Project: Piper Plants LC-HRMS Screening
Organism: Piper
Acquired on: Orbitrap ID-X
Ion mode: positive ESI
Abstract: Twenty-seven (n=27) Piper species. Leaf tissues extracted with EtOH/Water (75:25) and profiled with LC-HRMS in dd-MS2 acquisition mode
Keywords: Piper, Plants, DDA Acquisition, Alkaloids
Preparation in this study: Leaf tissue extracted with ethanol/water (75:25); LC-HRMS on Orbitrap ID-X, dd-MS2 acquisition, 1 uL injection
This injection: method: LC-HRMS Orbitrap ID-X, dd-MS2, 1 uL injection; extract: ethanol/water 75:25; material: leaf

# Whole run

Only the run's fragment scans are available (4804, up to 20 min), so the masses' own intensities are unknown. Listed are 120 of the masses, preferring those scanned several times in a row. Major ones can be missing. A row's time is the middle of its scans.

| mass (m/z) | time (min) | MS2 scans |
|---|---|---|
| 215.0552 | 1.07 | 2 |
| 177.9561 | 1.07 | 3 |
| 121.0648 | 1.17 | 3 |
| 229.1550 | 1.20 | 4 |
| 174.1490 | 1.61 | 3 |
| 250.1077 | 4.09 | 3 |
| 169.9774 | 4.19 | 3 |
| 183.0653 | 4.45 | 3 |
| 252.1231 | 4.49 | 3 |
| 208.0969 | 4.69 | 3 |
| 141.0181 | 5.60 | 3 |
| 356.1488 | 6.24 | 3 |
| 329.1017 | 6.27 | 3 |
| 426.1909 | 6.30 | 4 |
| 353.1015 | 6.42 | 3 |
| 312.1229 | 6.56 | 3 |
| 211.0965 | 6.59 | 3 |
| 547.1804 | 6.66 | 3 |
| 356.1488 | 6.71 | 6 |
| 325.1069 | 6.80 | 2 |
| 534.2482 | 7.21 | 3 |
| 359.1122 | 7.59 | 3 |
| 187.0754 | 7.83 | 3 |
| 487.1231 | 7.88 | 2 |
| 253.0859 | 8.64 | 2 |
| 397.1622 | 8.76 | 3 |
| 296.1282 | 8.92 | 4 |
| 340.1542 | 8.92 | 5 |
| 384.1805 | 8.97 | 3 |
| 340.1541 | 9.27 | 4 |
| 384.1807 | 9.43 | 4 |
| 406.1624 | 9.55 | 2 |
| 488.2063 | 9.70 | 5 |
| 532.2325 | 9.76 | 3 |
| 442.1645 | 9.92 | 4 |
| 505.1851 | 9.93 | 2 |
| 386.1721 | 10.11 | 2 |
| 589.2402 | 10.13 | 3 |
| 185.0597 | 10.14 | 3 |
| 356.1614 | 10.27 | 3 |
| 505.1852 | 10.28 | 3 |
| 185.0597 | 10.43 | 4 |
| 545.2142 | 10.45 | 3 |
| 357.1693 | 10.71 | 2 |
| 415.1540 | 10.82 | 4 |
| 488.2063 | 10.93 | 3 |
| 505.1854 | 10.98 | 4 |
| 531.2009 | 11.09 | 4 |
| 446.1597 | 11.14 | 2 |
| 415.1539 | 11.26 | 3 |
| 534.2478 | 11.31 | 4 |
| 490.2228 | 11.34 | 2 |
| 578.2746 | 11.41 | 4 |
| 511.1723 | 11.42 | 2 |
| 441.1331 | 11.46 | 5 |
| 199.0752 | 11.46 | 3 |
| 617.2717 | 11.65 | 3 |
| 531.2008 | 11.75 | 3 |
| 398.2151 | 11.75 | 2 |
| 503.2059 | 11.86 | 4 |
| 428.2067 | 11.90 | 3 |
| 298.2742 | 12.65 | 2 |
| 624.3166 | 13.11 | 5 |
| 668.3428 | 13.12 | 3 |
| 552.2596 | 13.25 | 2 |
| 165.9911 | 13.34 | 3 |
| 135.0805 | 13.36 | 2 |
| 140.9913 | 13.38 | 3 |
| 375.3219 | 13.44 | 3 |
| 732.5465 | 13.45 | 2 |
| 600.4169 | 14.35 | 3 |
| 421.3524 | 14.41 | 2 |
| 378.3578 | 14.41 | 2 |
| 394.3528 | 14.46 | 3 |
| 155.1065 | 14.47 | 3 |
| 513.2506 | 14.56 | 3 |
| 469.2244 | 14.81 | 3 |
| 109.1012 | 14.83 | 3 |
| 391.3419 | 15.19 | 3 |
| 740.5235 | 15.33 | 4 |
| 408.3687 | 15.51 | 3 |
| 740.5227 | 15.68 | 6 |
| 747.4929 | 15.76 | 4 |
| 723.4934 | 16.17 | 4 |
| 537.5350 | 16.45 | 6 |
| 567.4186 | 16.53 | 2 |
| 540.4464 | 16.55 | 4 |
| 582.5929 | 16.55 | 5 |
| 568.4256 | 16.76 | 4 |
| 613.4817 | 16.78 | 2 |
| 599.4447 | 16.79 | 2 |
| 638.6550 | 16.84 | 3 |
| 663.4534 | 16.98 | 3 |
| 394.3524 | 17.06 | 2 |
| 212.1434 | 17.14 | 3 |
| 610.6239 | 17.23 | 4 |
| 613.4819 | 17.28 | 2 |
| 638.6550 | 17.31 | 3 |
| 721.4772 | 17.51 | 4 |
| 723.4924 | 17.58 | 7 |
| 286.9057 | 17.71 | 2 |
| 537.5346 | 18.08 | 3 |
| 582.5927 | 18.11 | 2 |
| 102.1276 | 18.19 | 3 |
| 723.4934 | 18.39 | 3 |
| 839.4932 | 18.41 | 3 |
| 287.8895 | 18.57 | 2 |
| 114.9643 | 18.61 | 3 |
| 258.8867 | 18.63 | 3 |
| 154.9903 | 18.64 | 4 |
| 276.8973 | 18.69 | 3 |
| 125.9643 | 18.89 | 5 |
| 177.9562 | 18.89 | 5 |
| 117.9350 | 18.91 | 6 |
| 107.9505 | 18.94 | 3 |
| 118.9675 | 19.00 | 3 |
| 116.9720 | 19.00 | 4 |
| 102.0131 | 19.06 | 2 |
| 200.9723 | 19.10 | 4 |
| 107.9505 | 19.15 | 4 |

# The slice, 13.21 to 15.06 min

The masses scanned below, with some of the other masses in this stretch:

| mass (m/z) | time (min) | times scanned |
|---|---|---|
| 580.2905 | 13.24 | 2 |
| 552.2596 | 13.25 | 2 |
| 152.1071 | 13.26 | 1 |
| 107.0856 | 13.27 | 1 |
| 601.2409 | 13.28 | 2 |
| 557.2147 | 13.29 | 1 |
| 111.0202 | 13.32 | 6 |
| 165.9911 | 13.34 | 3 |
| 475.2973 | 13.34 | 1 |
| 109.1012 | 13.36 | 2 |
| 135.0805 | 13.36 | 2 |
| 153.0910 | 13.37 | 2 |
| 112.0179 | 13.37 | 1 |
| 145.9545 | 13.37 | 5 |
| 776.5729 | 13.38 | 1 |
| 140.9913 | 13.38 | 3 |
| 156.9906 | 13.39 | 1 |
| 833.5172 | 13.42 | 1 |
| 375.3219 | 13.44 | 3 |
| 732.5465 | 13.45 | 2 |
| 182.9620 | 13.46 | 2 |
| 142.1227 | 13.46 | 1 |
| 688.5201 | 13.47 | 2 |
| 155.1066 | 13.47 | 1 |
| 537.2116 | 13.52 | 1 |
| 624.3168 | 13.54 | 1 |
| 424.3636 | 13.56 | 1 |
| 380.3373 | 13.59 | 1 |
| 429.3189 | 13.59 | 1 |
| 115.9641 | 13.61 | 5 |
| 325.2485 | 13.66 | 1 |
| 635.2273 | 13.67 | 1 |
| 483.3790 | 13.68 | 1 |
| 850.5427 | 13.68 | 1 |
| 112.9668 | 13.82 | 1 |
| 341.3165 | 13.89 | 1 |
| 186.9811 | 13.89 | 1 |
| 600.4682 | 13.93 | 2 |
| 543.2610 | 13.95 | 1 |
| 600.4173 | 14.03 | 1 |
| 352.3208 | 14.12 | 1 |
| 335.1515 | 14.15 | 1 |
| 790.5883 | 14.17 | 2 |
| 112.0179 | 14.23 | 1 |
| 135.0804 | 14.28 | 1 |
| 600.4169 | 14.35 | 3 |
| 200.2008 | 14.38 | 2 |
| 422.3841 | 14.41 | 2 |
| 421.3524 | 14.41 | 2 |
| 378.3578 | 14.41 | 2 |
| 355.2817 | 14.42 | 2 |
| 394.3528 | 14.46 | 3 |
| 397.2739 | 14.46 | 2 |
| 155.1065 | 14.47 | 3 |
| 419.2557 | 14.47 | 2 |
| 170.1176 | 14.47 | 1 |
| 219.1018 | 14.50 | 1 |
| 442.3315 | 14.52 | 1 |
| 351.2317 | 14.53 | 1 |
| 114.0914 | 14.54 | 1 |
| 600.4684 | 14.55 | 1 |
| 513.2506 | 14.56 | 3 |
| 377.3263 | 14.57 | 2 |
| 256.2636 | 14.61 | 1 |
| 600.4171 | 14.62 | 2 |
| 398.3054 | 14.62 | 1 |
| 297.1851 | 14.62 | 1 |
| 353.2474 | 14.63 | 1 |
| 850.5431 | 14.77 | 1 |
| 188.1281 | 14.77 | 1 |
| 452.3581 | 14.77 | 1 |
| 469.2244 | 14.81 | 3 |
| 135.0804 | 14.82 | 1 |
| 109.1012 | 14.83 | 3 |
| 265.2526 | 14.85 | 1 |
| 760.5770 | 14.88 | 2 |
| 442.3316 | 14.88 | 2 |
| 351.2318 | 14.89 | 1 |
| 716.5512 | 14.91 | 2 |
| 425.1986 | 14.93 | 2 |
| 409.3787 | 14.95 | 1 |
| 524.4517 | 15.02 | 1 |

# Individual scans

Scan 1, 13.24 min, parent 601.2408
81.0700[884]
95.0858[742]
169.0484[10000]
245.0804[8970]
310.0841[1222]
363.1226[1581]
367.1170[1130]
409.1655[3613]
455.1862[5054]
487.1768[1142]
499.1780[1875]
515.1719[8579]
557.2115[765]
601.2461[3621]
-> Low-mass fragments fit 95.0858 C7H11+, 81.0700 C6H9+. No confident formula. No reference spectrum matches.

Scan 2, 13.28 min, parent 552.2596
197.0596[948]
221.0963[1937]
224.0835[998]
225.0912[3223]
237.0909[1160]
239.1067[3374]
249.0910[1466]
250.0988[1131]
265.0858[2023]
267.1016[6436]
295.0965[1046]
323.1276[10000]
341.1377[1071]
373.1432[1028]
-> Tentative formulas, best first: C31H38NO8+ 0.79. The first would be C31H37NO8 as [M+H]+. Under C31H38NO8+: assigned product ions: 373.1432 C24H21O4+, 341.1377 C20H21O5+, 323.1276 C20H19O4+, 295.0965 C18H15O4+, 267.1016 C17H15O3+, 265.0858 C17H13O3+, 249.0910 C17H13O2+, 239.1067 C16H15O2+, 237.0909 C16H13O2+, 225.0912 C15H13O2+, 221.0963 C16H13O+, 197.0596 C13H9O2+. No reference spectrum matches.

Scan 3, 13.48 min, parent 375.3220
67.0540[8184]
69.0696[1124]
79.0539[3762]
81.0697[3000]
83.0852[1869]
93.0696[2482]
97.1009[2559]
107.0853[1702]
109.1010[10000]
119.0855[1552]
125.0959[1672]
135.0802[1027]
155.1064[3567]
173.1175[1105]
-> Low-mass fragments fit 155.1064 C9H15O2+, 135.0802 C9H11O+, 125.0959 C8H13O+, 119.0855 C9H11+, 109.1010 C8H13+, 107.0853 C8H11+, 97.1009 C7H13+, 93.0696 C7H9+, 83.0852 C6H11+, 81.0697 C6H9+, 79.0539 C6H7+, 69.0696 C5H9+, 67.0540 C5H7+. Tentative formulas, best first: C20H43N2O4+ 0.39. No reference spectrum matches.

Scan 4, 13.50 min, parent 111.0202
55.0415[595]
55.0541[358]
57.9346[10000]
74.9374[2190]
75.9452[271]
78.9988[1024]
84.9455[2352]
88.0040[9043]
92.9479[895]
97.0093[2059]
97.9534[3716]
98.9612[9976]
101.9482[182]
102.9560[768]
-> Likely inorganic or metal-containing ion. Confidence 0.80.

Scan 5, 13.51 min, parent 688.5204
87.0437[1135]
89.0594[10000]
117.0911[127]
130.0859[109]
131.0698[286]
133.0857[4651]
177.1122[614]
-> C34H74NO12+; most likely C34H70O12 as [M+NH4]+. No structure assigned. Confidence 0.88.
Annotated peaks:
  177.1122: C8H17O4+
  133.0857: C6H13O3+
  89.0594: C4H9O2+
  87.0437: C4H7O2+
Possible structures for C34H70O12 [M+NH4]+ (probability):
  CCCCCCCCCCCCOCCOCCOCCOCCOCCOCCOCCOCCOCCOCCOCCO (32%)
  CCCCCCCCCCC(C)OCCOCCOCCOCCOCCOCCOCCOCCOCCOCCOCCO (in silico) (4%)
  something else (64%)

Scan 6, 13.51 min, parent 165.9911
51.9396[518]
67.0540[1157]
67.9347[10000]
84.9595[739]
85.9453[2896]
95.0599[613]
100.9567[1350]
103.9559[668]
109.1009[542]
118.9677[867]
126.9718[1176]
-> Likely inorganic or metal-containing ion. Confidence 0.80.

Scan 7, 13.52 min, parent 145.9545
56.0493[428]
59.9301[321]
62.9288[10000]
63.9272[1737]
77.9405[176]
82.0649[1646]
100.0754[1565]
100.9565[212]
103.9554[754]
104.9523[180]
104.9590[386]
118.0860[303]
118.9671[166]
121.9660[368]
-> No confident formula. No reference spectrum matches.

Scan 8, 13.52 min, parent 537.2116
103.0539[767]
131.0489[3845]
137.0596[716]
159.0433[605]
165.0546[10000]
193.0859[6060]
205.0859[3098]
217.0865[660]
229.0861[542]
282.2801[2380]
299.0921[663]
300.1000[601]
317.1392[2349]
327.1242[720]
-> Low-mass fragments fit 137.0596 C8H9O2+, 103.0539 C8H7+. No confident formula. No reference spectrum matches.

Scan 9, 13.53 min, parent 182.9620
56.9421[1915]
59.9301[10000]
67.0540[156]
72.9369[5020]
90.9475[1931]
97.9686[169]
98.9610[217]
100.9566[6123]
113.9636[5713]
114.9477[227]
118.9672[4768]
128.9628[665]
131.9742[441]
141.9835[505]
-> Likely inorganic or metal-containing ion. Confidence 0.80.

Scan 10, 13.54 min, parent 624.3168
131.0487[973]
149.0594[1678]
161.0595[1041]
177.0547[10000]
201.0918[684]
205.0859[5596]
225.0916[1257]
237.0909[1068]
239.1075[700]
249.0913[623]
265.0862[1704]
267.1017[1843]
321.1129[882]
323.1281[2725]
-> Ion formula probably C35H46NO9+. Confidence 0.60.
Annotated peaks:
  323.1281: C20H19O4+
  267.1017: C17H15O3+
  265.0862: C17H13O3+
  249.0913: C17H13O2+
  237.0909: C16H13O2+
  205.0859: C12H13O3+
  177.0547: C10H9O3+
  161.0595: C10H9O2+
  149.0594: C9H9O2+
  131.0487: C9H7O+

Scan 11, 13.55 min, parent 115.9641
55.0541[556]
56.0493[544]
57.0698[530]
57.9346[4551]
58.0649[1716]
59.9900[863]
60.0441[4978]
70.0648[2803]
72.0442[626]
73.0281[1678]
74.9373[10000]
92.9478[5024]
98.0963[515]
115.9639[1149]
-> Likely nickel adduct ion: NiC2H4NO+. Confidence 0.86.

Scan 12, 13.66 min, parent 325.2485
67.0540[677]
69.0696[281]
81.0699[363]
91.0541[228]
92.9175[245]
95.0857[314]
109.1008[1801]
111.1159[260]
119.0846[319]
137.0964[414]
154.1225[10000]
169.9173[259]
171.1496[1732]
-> C18H33N2O3+; most likely C18H32N2O3 as [M+H]+. No structure assigned. Confidence 0.86.
Annotated peaks:
  171.1496: C9H19N2O+ loss of C9H14O2
  154.1225: C9H16NO+ loss of C9H17NO2
  137.0964: C9H13O+ loss of C9H20N2O2
  109.1008: C8H13+
  67.0540: C5H7+

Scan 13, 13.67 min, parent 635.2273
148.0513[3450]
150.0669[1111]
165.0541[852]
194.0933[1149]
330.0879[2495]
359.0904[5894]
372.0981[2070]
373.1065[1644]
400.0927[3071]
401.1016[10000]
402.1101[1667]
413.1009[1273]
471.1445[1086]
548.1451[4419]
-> Tentative formulas, best first: C24H40N2NaO16+ 0.08. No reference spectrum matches.

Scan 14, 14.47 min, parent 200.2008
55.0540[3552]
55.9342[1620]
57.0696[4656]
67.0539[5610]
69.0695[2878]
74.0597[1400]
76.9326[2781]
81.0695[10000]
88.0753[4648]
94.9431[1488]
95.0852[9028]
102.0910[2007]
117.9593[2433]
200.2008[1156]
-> C12H26NO+; most likely C12H25NO as [M+H]+. No structure assigned. Confidence 0.94.
Annotated peaks:
  200.2008: C12H26NO+ precursor
  102.0910: C5H12NO+ loss of C7H14
  95.0852: C7H11+
  88.0753: C4H10NO+ loss of C8H16
  81.0695: C6H9+
  74.0597: C3H8NO+ loss of C9H18
  69.0695: C5H9+ loss of C7H17NO
  67.0539: C5H7+
  57.0696: C4H9+ loss of C8H17NO
  55.0540: C4H7+ loss of C8H19NO
Possible structures for C12H25NO [M+H]+ (probability):
  Dodecanamide, CCCCCCCCCCCC(N)=O (21%)
  something else (79%)

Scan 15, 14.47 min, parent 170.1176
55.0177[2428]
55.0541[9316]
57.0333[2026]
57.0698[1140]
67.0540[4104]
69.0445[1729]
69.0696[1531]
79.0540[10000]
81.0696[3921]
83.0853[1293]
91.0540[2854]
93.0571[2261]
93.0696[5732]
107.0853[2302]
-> Ion formula C9H16NO2+; adduct and structure open. Confidence 0.99.
Annotated peaks:
  107.0853: C8H11+ loss of CH5NO2
  93.0696: C7H9+ loss of C2H7NO2
  93.0571: C6H7N+•
  91.0540: C7H7+
  83.0853: C6H11+ loss of C3H5NO2
  81.0696: C6H9+ loss of C3H7NO2
  79.0540: C6H7+ loss of C3H9NO2
  69.0696: C5H9+ loss of C4H7NO2
  67.0540: C5H7+ loss of C4H9NO2
  57.0698: C4H9+ loss of C5H7NO2
  57.0333: C3H5O+ loss of C6H11NO
  55.0541: C4H7+ loss of C5H9NO2
  55.0177: C3H3O+ loss of C6H13NO

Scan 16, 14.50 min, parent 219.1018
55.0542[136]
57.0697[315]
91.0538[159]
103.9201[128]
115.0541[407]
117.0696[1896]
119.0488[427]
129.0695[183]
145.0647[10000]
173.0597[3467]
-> Ion formula C13H15O3+; adduct and structure open. Confidence 0.97.
Annotated peaks:
  173.0597: C11H9O2+ loss of C2H6O
  145.0647: C10H9O+ loss of C3H6O2
  119.0488: C8H7O+ loss of C5H8O2
  117.0696: C9H9+ loss of C4H6O3
  115.0541: C9H7+ loss of C4H8O3

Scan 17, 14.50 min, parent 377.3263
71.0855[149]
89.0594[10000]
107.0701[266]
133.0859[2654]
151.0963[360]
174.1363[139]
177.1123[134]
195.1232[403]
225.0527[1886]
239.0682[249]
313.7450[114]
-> C21H45O5+; most likely C21H44O5 as [M+H]+. No structure assigned. Confidence 0.95. Likely class: Organooxygen compounds.
Annotated peaks:
  195.1232: C8H19O5+ loss of C13H26
Possible structures for C21H44O5 [M+H]+ (probability):
  2-[2-[2-(2-tridecoxyethoxy)ethoxy]ethoxy]ethanol, CCCCCCCCCCCCCOCCOCCOCCOCCO (37%)
  something else (63%)

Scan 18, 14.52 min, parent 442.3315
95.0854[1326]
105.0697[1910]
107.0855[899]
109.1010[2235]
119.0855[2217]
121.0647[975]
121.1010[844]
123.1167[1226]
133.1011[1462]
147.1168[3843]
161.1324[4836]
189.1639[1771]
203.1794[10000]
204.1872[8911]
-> C28H44NO3+; most likely C28H40O3 as [M+NH4]+. No structure assigned. Confidence 0.85.
Annotated peaks:
  204.1872: C15H24+•
  203.1794: C15H23+
  189.1639: C14H21+
  161.1324: C12H17+
  147.1168: C11H15+
  133.1011: C10H13+
  123.1167: C9H15+
  121.1010: C9H13+
  121.0647: C8H9O+
  119.0855: C9H11+
  109.1010: C8H13+
  107.0855: C8H11+
  105.0697: C8H9+
  95.0854: C7H11+

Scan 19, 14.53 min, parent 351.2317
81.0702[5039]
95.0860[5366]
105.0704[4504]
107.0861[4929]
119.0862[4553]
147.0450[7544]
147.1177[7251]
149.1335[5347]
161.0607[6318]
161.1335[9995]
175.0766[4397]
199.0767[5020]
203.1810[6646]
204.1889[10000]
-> Low-mass fragments fit 81.0702 C6H9+. No confident formula. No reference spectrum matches.

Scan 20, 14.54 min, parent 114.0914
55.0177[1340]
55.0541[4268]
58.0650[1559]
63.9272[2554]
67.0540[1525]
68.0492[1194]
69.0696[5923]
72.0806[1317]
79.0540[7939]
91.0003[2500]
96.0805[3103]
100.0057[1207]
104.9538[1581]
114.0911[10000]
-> Ion formula C6H12NO+; adduct and structure open. Confidence 1.00.
Annotated peaks:
  114.0911: C6H12NO+ precursor
  96.0805: C6H10N+ loss of H2O
  79.0540: C6H7+ loss of H2O + NH3
  72.0806: C4H10N+ loss of C2H2O
  69.0696: C5H9+ loss of CH3NO
  68.0492: C4H6N+ loss of C2H6O
  67.0540: C5H7+ loss of CH5NO
  58.0650: C3H8N+ loss of C3H4O
  55.0541: C4H7+ loss of C2H5NO
  55.0177: C3H3O+ loss of C3H9N

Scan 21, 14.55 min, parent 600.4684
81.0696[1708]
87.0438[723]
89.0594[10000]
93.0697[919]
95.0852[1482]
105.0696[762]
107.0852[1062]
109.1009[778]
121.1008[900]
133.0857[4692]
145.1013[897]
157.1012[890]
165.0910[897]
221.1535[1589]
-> [M+NH4]+ of C30H62O10; probably Polidocanol, CCCCCCCCCCCCOCCOCCOCCOCCOCCOCCOCCOCCOCCO or a near isomer. Confidence 0.77.
Annotated peaks:
  221.1535: C14H21O2+
  165.0910: C10H13O2+
  157.1012: C12H13+
  145.1013: C11H13+
  133.0857: C6H13O3+
  121.1008: C9H13+
  109.1009: C8H13+
  107.0852: C8H11+
  105.0696: C8H9+
  95.0852: C7H11+
  93.0697: C7H9+
  89.0594: C4H9O2+
  87.0438: C4H7O2+
  81.0696: C6H9+

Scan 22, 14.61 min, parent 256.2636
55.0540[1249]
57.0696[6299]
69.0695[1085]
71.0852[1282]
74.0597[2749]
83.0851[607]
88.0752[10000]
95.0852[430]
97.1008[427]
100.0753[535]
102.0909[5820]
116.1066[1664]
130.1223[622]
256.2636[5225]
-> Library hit: Palmitamide; C16H33NO; [M+H]+; C(CC)CCCCCCCCCCCCC(N)=O. Chain, branch and double-bond positions are not determined.
Annotated peaks:
  256.2636: C16H34NO+ precursor
  130.1223: C7H16NO+ loss of C9H18
  116.1066: C6H14NO+ loss of C10H20
  102.0909: C5H12NO+ loss of C11H22
  100.0753: C5H10NO+ loss of C11H24
  97.1008: C7H13+ loss of C9H21NO
  95.0852: C7H11+
  88.0752: C4H10NO+ loss of C12H24
  83.0851: C6H11+ loss of C10H23NO
  74.0597: C3H8NO+ loss of C13H26
  71.0852: C5H11+ loss of C11H23NO
  69.0695: C5H9+ loss of C11H25NO
  57.0696: C4H9+ loss of C12H25NO
  55.0540: C4H7+

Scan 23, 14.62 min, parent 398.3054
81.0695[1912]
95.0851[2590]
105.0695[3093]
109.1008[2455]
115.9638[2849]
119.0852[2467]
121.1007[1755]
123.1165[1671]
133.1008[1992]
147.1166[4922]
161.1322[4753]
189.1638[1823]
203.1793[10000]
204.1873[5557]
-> Ion formula C26H40NO2+; adduct and structure open. Confidence 0.93.
Annotated peaks:
  204.1873: C15H24+•
  203.1793: C15H23+ loss of C11H17NO2
  189.1638: C14H21+
  161.1322: C12H17+
  147.1166: C11H15+
  133.1008: C10H13+
  123.1165: C9H15+
  121.1007: C9H13+
  119.0852: C9H11+
  109.1008: C8H13+
  105.0695: C8H9+
  95.0851: C7H11+
  81.0695: C6H9+

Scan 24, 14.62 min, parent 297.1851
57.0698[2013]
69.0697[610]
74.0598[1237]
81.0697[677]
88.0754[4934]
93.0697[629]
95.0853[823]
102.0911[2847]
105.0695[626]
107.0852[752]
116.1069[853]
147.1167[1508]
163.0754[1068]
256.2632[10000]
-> Ion formula probably C20H25O2+. This spectrum alone may not be enough to confirm it. Some main peaks are unassigned, so the spectrum may be mixed.

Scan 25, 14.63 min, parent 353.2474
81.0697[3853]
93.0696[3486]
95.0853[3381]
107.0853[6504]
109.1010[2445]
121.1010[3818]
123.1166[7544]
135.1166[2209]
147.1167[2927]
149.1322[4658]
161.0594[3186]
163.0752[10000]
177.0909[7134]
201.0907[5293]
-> Ion formula probably C24H33O2+. Confidence 0.78.
Annotated peaks:
  201.0907: C13H13O2+ loss of C11H20
  177.0909: C11H13O2+ loss of C13H20
  163.0752: C10H11O2+ loss of C14H22
  161.0594: C10H9O2+ loss of C14H24
  149.1322: C11H17+
  147.1167: C11H15+
  135.1166: C10H15+
  123.1166: C9H15+
  121.1010: C9H13+
  109.1010: C8H13+
  107.0853: C8H11+
  95.0853: C7H11+
  93.0696: C7H9+
  81.0697: C6H9+

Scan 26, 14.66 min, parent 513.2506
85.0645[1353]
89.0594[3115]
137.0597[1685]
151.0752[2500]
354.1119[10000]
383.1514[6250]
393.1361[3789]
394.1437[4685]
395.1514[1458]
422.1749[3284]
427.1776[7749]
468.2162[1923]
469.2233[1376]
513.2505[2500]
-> Low-mass fragments fit 151.0752 C9H11O2+, 137.0597 C8H9O2+, 89.0594 C4H9O2+, 85.0645 C5H9O+. No confident formula. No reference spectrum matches.

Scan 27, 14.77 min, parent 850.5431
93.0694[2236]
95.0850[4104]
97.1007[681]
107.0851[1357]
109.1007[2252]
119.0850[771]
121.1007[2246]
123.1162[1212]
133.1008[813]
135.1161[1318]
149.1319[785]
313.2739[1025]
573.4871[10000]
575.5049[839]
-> PI 34:3, C43H77O13P, [M+NH4]+; phosphatidylinositol by its class-specific fragments.
Annotated peaks:
  573.4871: C37H65O4+
  313.2739: C19H37O3+
  149.1319: C11H17+
  135.1161: C10H15+
  133.1008: C10H13+
  123.1162: C9H15+
  121.1007: C9H13+
  119.0850: C9H11+
  109.1007: C8H13+
  107.0851: C8H11+
  97.1007: C7H13+
  95.0850: C7H11+
  93.0694: C7H9+

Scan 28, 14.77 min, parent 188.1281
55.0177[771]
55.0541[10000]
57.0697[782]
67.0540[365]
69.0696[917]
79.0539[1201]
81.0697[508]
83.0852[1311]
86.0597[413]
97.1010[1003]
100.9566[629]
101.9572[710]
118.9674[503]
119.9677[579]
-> Ion formula C9H18NO3+; adduct and structure open. Confidence 1.00.
Annotated peaks:
  97.1010: C7H13+ loss of C2H5NO3
  86.0597: C4H8NO+ loss of C5H10O2
  83.0852: C6H11+ loss of C3H7NO3
  81.0697: C6H9+ loss of C3H9NO3
  79.0539: C6H7+
  69.0696: C5H9+ loss of C4H9NO3
  57.0697: C4H9+ loss of C5H9NO3
  55.0541: C4H7+ loss of C5H11NO3
  55.0177: C3H3O+ loss of C6H15NO2

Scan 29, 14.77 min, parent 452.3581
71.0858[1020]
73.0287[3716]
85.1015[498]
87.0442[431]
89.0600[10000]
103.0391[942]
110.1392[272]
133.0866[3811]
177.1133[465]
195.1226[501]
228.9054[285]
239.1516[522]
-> C23H50NO7+; most likely C23H46O7 as [M+NH4]+. No structure assigned. Confidence 0.92.
Annotated peaks:
  195.1226: C8H19O5+
  133.0866: C6H13O3+
  103.0391: C4H7O3+
  89.0600: C4H9O2+
  87.0442: C4H7O2+
  85.1015: C6H13+
  73.0287: C3H5O2+
  71.0858: C5H11+
Possible structures for C23H46O7 [M+NH4]+ (probability):
  C=CCCCCCCCCCOCCOCCOCCOCCOCCOCCO (9%)
  CCCCCCCCCCCCC(=O)OCCOCCOCCOCCOCCO (in silico) (5%)
  something else (86%)

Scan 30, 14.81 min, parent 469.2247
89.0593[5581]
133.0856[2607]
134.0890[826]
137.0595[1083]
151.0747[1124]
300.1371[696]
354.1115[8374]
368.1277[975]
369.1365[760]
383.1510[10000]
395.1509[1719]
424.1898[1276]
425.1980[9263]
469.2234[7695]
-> Low-mass fragments fit 137.0595 C8H9O2+, 133.0856 C6H13O3+, 89.0593 C4H9O2+. No confident formula. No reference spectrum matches.

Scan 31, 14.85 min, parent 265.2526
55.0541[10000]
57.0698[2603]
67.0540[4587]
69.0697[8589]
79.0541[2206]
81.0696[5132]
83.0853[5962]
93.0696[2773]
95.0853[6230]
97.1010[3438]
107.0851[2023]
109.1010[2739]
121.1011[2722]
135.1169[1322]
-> FA 18:1, C18H34O2, [M+H-H2O]+ (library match).
Annotated peaks:
  135.1169: C10H15+ loss of C8H18O
  121.1011: C9H13+ loss of C9H20O
  109.1010: C8H13+ loss of C10H20O
  107.0851: C8H11+ loss of C10H22O
  97.1010: C7H13+ loss of C11H20O
  95.0853: C7H11+ loss of C11H22O
  93.0696: C7H9+ loss of C11H24O
  83.0853: C6H11+ loss of C12H22O
  81.0696: C6H9+ loss of C12H24O
  79.0541: C6H7+ loss of C12H26O
  69.0697: C5H9+ loss of C13H24O
  67.0540: C5H7+ loss of C13H26O
  57.0698: C4H9+
  55.0541: C4H7+

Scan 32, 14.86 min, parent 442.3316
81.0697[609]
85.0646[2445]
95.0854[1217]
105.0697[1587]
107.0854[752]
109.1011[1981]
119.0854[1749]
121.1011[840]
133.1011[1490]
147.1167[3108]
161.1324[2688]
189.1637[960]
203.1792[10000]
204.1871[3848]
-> C28H44NO3+; most likely C28H40O3 as [M+NH4]+. No structure assigned. Confidence 0.85.
Annotated peaks:
  204.1871: C15H24+•
  203.1792: C15H23+
  189.1637: C14H21+
  161.1324: C12H17+
  147.1167: C11H15+
  133.1011: C10H13+
  121.1011: C9H13+
  119.0854: C9H11+
  109.1011: C8H13+
  107.0854: C8H11+
  105.0697: C8H9+
  95.0854: C7H11+
  85.0646: C5H9O+
  81.0697: C6H9+

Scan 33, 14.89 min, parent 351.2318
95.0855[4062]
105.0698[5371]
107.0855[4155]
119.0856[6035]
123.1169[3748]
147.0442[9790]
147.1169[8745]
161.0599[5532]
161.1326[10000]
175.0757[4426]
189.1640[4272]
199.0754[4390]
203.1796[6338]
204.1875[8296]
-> Ion formula probably C24H31O2+. Confidence 0.76.
Annotated peaks:
  204.1875: C15H24+•
  203.1796: C15H23+ loss of C9H8O2
  199.0754: C13H11O2+ loss of C11H20
  189.1640: C14H21+ loss of C10H10O2
  175.0757: C11H11O2+ loss of C13H20
  161.1326: C12H17+ loss of C12H14O2
  161.0599: C10H9O2+ loss of C14H22
  147.1169: C11H15+
  147.0442: C9H7O2+
  123.1169: C9H15+
  119.0856: C9H11+
  107.0855: C8H11+
  105.0698: C8H9+
  95.0855: C7H11+

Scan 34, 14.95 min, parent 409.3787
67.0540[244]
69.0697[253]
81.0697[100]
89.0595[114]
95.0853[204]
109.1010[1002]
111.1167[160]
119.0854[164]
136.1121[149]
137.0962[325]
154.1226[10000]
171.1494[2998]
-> C25H49N2O2+; most likely C25H48N2O2 as [M+H]+. No structure assigned. Confidence 0.94.
Annotated peaks:
  171.1494: C9H19N2O+
  154.1226: C9H16NO+
  109.1010: C8H13+

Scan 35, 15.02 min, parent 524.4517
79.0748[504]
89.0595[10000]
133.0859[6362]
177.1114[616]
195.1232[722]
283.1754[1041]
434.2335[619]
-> C28H62NO7+; most likely C28H58O7 as [M+NH4]+. No structure assigned. Confidence 0.92.
Annotated peaks:
  283.1754: C12H27O7+
Possible structures for C28H58O7 [M+NH4]+ (probability):
  CCCCCCCCCCCCCCCCOCCOCCOCCOCCOCCOCCO (45%)
  CCCCCCCCCCCCCCC(C)OCCOCCOCCOCCOCCOCCO (in silico) (4%)
  something else (51%)

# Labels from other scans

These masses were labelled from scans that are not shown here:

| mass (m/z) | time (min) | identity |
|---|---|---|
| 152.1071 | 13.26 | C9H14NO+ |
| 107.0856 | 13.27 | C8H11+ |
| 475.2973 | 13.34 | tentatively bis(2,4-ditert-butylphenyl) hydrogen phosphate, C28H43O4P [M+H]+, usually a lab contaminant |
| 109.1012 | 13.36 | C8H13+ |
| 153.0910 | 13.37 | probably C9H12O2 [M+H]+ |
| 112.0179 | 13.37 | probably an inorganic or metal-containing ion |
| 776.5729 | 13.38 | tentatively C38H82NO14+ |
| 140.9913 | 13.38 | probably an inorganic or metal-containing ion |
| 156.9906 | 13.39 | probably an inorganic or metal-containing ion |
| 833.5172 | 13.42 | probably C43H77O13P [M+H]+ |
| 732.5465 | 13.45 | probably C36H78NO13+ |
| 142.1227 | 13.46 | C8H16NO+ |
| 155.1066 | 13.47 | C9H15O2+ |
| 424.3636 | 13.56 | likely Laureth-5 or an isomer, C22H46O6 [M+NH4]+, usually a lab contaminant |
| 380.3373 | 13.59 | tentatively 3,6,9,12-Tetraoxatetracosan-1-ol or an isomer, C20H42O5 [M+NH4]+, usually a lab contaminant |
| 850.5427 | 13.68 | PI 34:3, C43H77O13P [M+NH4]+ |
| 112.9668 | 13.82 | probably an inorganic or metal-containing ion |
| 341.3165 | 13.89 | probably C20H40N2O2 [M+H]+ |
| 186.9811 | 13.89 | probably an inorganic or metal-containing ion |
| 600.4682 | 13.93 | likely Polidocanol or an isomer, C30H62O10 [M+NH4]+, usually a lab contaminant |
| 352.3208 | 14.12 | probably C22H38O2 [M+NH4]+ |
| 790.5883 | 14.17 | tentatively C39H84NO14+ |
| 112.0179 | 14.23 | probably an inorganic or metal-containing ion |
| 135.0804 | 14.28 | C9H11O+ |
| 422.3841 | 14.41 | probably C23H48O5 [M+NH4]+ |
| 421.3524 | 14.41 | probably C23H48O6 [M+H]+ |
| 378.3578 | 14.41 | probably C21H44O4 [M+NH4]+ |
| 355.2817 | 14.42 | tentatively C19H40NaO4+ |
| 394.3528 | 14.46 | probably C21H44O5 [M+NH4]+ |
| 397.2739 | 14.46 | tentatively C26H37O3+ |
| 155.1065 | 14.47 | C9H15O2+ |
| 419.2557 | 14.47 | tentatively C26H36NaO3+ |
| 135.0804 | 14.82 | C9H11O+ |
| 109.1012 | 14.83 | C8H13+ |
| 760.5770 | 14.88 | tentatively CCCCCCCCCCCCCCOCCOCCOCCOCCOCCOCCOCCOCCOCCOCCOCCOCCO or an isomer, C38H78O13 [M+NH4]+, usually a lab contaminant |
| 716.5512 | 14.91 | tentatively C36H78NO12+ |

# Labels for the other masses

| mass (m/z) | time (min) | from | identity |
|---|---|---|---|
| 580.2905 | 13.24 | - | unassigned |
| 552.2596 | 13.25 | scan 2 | unassigned |
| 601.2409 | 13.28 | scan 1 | unassigned |
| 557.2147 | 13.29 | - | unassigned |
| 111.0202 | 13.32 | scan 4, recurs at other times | probably an inorganic or metal-containing ion (perhaps background, or a peak's tail) |
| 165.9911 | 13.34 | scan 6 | probably an inorganic or metal-containing ion |
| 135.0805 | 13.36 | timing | probably [M+H-H2O]+ of the molecule that gives 153.0910 (C9H12O2) |
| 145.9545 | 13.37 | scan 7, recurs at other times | unassigned (perhaps background, or a peak's tail) |
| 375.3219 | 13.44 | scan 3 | unassigned |
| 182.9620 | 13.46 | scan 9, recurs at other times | probably an inorganic or metal-containing ion (perhaps background, or a peak's tail) |
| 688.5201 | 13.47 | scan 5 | probably C34H70O12 [M+NH4]+ |
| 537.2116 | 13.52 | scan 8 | unassigned |
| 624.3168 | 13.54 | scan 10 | tentatively C35H46NO9+ |
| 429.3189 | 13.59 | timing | probably [M+Na]+ of the molecule that gives 424.3636 (likely Laureth-5 or an isomer), usually a lab contaminant |
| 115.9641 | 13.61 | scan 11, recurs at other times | probably a nickel adduct ion (perhaps background, or a peak's tail) |
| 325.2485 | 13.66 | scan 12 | probably C18H32N2O3 [M+H]+ |
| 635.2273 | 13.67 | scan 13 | unassigned |
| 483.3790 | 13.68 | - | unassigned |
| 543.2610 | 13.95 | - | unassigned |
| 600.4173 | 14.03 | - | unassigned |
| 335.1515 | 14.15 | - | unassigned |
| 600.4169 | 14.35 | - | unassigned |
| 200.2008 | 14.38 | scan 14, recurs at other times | probably C12H25NO [M+H]+ (perhaps background, or a peak's tail) |
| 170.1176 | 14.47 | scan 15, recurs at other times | C9H16NO2+ (perhaps background, or a peak's tail) |
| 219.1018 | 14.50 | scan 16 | C13H15O3+ |
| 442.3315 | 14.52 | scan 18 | probably C28H40O3 [M+NH4]+ |
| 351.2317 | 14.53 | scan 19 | unassigned |
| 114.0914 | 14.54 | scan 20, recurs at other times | C6H12NO+ (perhaps background, or a peak's tail) |
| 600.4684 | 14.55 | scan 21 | likely Polidocanol or an isomer, C30H62O10 [M+NH4]+, usually a lab contaminant |
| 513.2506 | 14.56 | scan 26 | unassigned |
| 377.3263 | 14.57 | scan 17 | probably C21H44O5 [M+H]+ |
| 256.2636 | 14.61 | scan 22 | putatively Palmitamide or an isomer, C16H33NO [M+H]+, usually a lab contaminant |
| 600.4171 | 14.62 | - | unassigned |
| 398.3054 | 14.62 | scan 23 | C26H40NO2+ |
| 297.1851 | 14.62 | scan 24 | tentatively C20H25O2+ (the spectrum may be mixed) |
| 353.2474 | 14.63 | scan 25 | tentatively C24H33O2+ |
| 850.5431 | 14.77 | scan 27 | PI 34:3, C43H77O13P [M+NH4]+ |
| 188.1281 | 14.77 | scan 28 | C9H18NO3+ |
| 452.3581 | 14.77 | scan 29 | probably C23H46O7 [M+NH4]+ |
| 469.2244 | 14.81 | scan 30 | unassigned |
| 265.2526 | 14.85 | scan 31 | putatively FA 18:1, C18H34O2 [M+H-H2O]+ |
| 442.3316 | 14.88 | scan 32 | probably C28H40O3 [M+NH4]+ |
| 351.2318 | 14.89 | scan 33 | tentatively C24H31O2+ |
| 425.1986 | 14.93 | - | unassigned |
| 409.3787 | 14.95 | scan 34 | probably C25H48N2O2 [M+H]+ |
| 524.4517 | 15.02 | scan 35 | probably C28H58O7 [M+NH4]+ |

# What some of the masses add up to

- At 13.37 min, 2 masses probably come from one molecule, C9H12O2: 153.0910 [M+H]+ and 135.0805 [M+H-H2O]+.
- At 13.56 min, 2 masses probably come from one molecule, likely Laureth-5 or an isomer (C22H46O6), usually a lab contaminant: 424.3636 [M+NH4]+ and 429.3189 [M+Na]+.